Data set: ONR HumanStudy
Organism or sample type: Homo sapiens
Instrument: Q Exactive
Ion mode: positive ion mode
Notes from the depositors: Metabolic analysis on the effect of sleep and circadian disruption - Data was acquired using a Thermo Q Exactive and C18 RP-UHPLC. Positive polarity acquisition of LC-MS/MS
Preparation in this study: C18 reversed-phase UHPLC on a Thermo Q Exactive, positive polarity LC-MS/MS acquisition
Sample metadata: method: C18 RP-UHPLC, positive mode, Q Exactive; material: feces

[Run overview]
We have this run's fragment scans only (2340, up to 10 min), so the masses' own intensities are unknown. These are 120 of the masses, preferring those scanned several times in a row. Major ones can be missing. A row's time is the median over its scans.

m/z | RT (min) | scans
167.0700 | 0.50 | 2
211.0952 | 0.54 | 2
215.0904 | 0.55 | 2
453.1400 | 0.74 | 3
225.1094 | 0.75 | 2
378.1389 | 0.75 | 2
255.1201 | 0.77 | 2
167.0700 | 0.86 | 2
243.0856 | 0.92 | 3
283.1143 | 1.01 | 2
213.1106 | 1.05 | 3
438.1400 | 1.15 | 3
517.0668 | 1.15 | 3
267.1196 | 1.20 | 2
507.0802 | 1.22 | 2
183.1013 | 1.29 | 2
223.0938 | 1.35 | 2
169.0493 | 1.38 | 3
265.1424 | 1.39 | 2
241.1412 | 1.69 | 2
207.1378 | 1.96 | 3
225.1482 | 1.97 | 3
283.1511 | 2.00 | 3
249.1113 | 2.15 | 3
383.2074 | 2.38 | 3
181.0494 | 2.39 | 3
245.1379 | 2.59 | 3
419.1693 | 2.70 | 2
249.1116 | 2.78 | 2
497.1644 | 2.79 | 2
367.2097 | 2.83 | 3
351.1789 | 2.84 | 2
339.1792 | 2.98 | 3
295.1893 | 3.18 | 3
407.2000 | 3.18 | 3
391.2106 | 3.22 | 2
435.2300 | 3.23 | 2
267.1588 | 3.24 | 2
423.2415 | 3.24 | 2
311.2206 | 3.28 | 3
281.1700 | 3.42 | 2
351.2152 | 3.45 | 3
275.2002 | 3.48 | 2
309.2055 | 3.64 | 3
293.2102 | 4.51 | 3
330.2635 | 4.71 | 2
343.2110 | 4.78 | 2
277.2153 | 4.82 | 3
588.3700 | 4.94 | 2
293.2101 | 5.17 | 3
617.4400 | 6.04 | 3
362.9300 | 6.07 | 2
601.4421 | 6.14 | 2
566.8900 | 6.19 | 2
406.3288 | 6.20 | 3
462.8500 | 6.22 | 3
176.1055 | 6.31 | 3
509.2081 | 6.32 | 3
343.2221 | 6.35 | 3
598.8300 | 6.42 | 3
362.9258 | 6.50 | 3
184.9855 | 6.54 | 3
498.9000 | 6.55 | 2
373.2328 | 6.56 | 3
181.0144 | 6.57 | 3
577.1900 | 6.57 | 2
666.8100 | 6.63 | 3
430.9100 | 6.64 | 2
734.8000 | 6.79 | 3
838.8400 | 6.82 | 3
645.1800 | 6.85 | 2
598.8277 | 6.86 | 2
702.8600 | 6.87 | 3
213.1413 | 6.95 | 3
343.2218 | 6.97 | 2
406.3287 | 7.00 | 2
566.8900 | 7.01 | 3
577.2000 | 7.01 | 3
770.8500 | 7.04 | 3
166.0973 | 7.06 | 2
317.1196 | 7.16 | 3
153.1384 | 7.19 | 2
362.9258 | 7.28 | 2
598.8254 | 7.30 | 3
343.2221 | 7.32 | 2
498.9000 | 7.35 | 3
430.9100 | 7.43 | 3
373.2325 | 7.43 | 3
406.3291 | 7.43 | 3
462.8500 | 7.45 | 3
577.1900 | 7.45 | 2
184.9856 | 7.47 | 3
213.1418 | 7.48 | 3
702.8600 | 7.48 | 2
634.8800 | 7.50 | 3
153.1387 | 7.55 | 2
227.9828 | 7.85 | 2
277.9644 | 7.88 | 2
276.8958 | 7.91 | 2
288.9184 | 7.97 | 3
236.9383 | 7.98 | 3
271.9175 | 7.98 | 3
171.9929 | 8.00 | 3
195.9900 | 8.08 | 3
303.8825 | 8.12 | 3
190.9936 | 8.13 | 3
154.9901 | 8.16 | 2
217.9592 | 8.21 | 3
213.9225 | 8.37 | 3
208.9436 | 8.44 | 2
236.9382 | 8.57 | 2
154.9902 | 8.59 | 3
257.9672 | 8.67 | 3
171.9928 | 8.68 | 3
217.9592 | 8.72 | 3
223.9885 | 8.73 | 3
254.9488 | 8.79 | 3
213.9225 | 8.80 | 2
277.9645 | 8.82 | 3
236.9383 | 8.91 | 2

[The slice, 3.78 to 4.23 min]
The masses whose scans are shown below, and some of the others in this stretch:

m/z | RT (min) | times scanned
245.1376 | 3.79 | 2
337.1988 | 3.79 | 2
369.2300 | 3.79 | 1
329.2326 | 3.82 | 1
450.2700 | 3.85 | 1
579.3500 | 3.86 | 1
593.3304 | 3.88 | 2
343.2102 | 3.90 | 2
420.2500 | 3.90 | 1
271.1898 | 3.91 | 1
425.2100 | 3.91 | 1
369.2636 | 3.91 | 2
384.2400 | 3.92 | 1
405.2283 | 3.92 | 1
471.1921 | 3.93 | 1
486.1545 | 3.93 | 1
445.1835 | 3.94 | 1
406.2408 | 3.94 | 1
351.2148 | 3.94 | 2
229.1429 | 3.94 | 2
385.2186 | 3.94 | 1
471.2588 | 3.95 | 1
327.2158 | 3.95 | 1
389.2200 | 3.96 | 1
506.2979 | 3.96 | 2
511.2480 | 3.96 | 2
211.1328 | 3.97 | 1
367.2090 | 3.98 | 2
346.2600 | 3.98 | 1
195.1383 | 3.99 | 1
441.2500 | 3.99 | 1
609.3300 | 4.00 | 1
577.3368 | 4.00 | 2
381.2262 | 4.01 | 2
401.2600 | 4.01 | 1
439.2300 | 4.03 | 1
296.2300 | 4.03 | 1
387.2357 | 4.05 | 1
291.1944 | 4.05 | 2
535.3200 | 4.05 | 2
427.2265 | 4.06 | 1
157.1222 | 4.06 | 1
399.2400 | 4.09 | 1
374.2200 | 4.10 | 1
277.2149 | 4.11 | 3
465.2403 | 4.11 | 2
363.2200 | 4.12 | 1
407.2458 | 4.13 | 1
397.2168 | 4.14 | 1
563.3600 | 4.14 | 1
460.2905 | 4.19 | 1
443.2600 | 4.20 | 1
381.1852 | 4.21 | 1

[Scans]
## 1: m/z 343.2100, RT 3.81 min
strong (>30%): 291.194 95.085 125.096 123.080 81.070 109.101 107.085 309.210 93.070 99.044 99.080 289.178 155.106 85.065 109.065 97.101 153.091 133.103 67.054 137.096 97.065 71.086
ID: Ion formula probably C18H31O6+. Estimated probability 0.56.

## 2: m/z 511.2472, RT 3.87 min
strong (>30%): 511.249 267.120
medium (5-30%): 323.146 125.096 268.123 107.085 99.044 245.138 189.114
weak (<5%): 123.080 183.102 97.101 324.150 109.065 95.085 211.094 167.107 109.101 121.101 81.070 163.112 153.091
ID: Ion formula probably C24H40NaO10+. Estimated probability 0.88.

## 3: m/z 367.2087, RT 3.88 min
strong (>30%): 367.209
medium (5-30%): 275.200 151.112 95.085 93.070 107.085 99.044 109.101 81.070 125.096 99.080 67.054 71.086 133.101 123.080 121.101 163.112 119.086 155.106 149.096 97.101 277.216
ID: Ion C18H32NaO6+, likely [M+Na]+ of C18H32O6; structure open. Estimated probability 0.75.

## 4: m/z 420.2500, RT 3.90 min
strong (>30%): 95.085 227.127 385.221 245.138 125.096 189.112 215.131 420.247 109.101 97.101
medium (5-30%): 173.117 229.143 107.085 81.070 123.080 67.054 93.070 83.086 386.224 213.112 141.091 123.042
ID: Small ions: 109.101 C8H13+, 107.085 C8H11+, 97.101 C7H13+, 95.085 C7H11+, 81.070 C6H9+.

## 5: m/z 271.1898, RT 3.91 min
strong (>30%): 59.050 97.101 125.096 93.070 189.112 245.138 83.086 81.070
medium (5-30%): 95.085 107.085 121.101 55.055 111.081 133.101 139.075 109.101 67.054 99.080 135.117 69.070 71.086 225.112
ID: Ion C15H27O4+, likely [M+H]+ of C15H26O4; structure open. Estimated probability 0.87.

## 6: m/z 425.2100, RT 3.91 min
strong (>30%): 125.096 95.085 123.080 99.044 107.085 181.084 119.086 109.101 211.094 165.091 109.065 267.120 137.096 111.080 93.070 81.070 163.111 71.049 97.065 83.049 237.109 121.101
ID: Ion formula probably C20H34NaO8+. Another ion of the same compound would help confirm this. Estimated probability 0.55.

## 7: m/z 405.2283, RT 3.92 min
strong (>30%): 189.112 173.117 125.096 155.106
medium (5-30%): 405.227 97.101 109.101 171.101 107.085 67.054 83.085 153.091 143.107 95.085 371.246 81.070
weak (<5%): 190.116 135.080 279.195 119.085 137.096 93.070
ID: Ranked ion formulas (unconfirmed): C24H29N4O2+, score 0.25; C23H33O6+, score 0.15. Small ions: 109.101 C8H13+, 107.085 C8H11+, 97.101 C7H13+, 83.085 C6H11+, 67.054 C5H7+.

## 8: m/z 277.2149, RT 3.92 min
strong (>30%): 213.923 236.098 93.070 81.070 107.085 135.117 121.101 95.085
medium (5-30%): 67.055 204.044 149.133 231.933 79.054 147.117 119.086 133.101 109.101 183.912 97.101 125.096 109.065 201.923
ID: Small ions: 135.117 C10H15+, 107.085 C8H11+, 95.085 C7H11+, 93.070 C7H9+, 81.070 C6H9+.

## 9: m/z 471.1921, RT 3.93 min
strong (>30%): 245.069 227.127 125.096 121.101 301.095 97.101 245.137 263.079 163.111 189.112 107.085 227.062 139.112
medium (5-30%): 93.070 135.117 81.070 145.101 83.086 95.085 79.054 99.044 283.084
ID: Small ions: 135.117 C10H15+, 107.085 C8H11+, 97.101 C7H13+, 93.070 C7H9+, 81.070 C6H9+.

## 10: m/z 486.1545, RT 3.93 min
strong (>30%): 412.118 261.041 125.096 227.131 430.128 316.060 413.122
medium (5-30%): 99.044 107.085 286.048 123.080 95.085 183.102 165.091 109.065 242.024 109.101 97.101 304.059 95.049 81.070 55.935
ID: Ranked ion formulas (unconfirmed): C28H24NO7+, score 0.15. Small ions: 109.101 C8H13+, 107.085 C8H11+, 97.101 C7H13+, 95.085 C7H11+, 81.070 C6H9+.

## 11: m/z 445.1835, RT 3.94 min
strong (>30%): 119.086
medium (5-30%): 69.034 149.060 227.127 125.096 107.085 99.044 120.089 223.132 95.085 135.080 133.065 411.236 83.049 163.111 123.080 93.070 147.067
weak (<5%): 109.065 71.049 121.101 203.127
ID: Ion C24H29O8+, likely [M+H]+ of C24H28O8; structure open. A better scan would help confirm this. Estimated probability 0.71.

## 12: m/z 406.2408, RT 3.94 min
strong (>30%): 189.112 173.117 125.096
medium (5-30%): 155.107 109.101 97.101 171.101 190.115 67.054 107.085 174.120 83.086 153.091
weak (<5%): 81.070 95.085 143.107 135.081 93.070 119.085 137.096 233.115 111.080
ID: Ion C19H36NO8+, likely [M+NH4]+ of C19H32O8; structure open. A better scan would help confirm this. Estimated probability 0.85.
Possible structures for C19H32O8 [M+NH4]+ (probability):
  0.16 9-(8-carboxyoctanoyloxymethoxy)-9-oxononanoic acid, O=C(O)CCCCCCCC(=O)OCOC(=O)CCCCCCCC(=O)O
  0.03 O=C(O)CCCCCCCC(=O)OC(CCCCCCCC(=O)O)C(=O)O (in silico)
  0.81 not listed

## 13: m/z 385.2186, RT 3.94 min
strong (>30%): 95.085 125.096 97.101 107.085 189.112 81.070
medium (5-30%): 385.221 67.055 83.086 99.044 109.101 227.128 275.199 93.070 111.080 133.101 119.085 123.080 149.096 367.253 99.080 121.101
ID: Ion formula probably C20H33O7+. Another ion of the same compound would help confirm this. Estimated probability 0.87.

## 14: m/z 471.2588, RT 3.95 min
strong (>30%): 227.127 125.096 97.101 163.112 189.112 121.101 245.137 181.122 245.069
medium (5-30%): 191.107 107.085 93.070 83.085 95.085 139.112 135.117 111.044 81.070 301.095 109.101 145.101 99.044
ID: Ion C24H39O9+, likely [M+H]+ of C24H38O9; structure open. Estimated probability 0.76.

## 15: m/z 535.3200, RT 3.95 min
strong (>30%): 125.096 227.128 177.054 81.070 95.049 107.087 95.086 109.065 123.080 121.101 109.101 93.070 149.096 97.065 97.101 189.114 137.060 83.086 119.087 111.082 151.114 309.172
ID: Ranked ion formulas (unconfirmed): C29H47N2O5S+, score 0.11. Small ions: 109.101 C8H13+, 107.087 C8H11+, 95.086 C7H11+, 93.070 C7H9+, 81.070 C6H9+.

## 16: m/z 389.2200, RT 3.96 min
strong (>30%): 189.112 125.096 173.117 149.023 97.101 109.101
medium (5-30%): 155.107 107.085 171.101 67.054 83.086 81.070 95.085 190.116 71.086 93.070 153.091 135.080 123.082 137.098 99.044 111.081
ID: Small ions: 109.101 C8H13+, 107.085 C8H11+, 97.101 C7H13+, 83.086 C6H11+, 67.054 C5H7+.

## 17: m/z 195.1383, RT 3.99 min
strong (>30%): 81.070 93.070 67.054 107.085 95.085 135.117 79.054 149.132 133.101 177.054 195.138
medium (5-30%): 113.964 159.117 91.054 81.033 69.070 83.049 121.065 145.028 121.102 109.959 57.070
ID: Composition C12H19O2+; not identified further. Estimated probability 0.92.

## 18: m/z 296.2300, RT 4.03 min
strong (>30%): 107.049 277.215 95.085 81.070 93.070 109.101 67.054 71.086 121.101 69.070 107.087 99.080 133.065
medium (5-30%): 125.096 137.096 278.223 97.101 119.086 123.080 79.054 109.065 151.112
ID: Composition C18H31O3+; not identified further. What was isolated is the M+1 isotope of that ion. Estimated probability 0.91.

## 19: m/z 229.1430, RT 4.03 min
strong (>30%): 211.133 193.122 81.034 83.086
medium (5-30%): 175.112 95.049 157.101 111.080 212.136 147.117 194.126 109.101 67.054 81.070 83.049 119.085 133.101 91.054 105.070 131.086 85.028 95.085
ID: Composition C12H21O4+; not identified further. Estimated probability 1.00.

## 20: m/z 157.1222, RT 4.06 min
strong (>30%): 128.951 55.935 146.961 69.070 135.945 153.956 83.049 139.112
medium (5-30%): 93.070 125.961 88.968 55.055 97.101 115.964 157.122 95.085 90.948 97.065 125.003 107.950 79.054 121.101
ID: Ion C9H17O2+, likely [M+H]+ of C9H16O2; structure open. Much of the strong signal is not assigned to this ion.

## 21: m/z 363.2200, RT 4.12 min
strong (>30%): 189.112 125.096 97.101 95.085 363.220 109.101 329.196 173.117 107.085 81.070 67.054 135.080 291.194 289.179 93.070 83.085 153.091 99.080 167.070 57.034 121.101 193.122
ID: Small ions: 109.101 C8H13+, 107.085 C8H11+, 97.101 C7H13+, 95.085 C7H11+, 81.070 C6H9+.

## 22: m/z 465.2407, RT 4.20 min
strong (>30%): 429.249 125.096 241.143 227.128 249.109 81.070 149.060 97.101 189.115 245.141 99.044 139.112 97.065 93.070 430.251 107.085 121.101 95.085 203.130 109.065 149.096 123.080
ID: Ion C23H38NaO8+, likely [M+Na]+ of C23H38O8; structure open. Another ion of the same compound would help confirm this. Estimated probability 0.91.

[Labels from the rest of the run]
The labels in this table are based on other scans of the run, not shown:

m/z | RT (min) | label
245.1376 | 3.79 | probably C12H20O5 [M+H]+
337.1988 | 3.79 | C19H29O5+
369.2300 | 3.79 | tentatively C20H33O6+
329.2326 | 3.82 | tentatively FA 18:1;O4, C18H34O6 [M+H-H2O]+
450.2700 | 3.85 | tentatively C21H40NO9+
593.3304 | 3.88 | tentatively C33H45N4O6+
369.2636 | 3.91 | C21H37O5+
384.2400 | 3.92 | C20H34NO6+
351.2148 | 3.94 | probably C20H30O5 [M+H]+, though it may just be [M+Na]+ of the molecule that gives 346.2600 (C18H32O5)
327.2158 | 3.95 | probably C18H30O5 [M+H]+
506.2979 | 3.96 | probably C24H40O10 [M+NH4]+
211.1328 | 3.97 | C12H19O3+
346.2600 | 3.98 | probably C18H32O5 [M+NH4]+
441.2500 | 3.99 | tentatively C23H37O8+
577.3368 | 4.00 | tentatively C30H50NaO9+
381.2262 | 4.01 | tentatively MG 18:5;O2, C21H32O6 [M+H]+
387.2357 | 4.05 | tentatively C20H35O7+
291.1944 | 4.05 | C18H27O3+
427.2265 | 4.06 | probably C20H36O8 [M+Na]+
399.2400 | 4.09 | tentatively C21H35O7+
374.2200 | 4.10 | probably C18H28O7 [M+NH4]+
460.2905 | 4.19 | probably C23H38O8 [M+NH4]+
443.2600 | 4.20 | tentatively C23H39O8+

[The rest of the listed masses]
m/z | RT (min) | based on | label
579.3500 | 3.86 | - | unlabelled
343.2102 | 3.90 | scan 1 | tentatively C18H31O6+
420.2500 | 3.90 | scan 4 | unlabelled
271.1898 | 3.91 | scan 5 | probably C15H26O4 [M+H]+
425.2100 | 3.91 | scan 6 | tentatively C20H34NaO8+
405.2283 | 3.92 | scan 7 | unlabelled
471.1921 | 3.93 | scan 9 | unlabelled
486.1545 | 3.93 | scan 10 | unlabelled
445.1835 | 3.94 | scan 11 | probably C24H28O8 [M+H]+
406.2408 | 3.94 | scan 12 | probably C19H32O8 [M+NH4]+
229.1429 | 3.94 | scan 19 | C12H21O4+
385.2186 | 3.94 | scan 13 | tentatively C20H33O7+
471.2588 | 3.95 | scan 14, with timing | probably [M+H-H2O]+ of the molecule that gives 506.2979 (C24H40O10)
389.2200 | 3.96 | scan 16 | unlabelled
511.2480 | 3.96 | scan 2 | tentatively C24H40NaO10+
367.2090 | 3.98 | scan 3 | probably C18H32O6 [M+Na]+
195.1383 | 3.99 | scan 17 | C12H19O2+
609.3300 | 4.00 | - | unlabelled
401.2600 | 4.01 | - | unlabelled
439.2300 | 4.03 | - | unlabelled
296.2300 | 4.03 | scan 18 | perhaps an isotope peak of C18H31O3+
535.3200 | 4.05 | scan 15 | unlabelled
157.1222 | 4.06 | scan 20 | probably C9H16O2 [M+H]+ (the spectrum may be mixed)
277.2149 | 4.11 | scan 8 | unlabelled
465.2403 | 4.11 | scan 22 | probably C23H38O8 [M+Na]+
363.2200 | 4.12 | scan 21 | unlabelled
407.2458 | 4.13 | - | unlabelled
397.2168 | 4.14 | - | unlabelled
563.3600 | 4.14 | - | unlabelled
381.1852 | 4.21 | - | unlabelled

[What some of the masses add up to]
- At 3.96 min, 2 masses probably come from one molecule, C24H40O10: 506.2979 [M+NH4]+ and 471.2588 [M+H-H2O]+.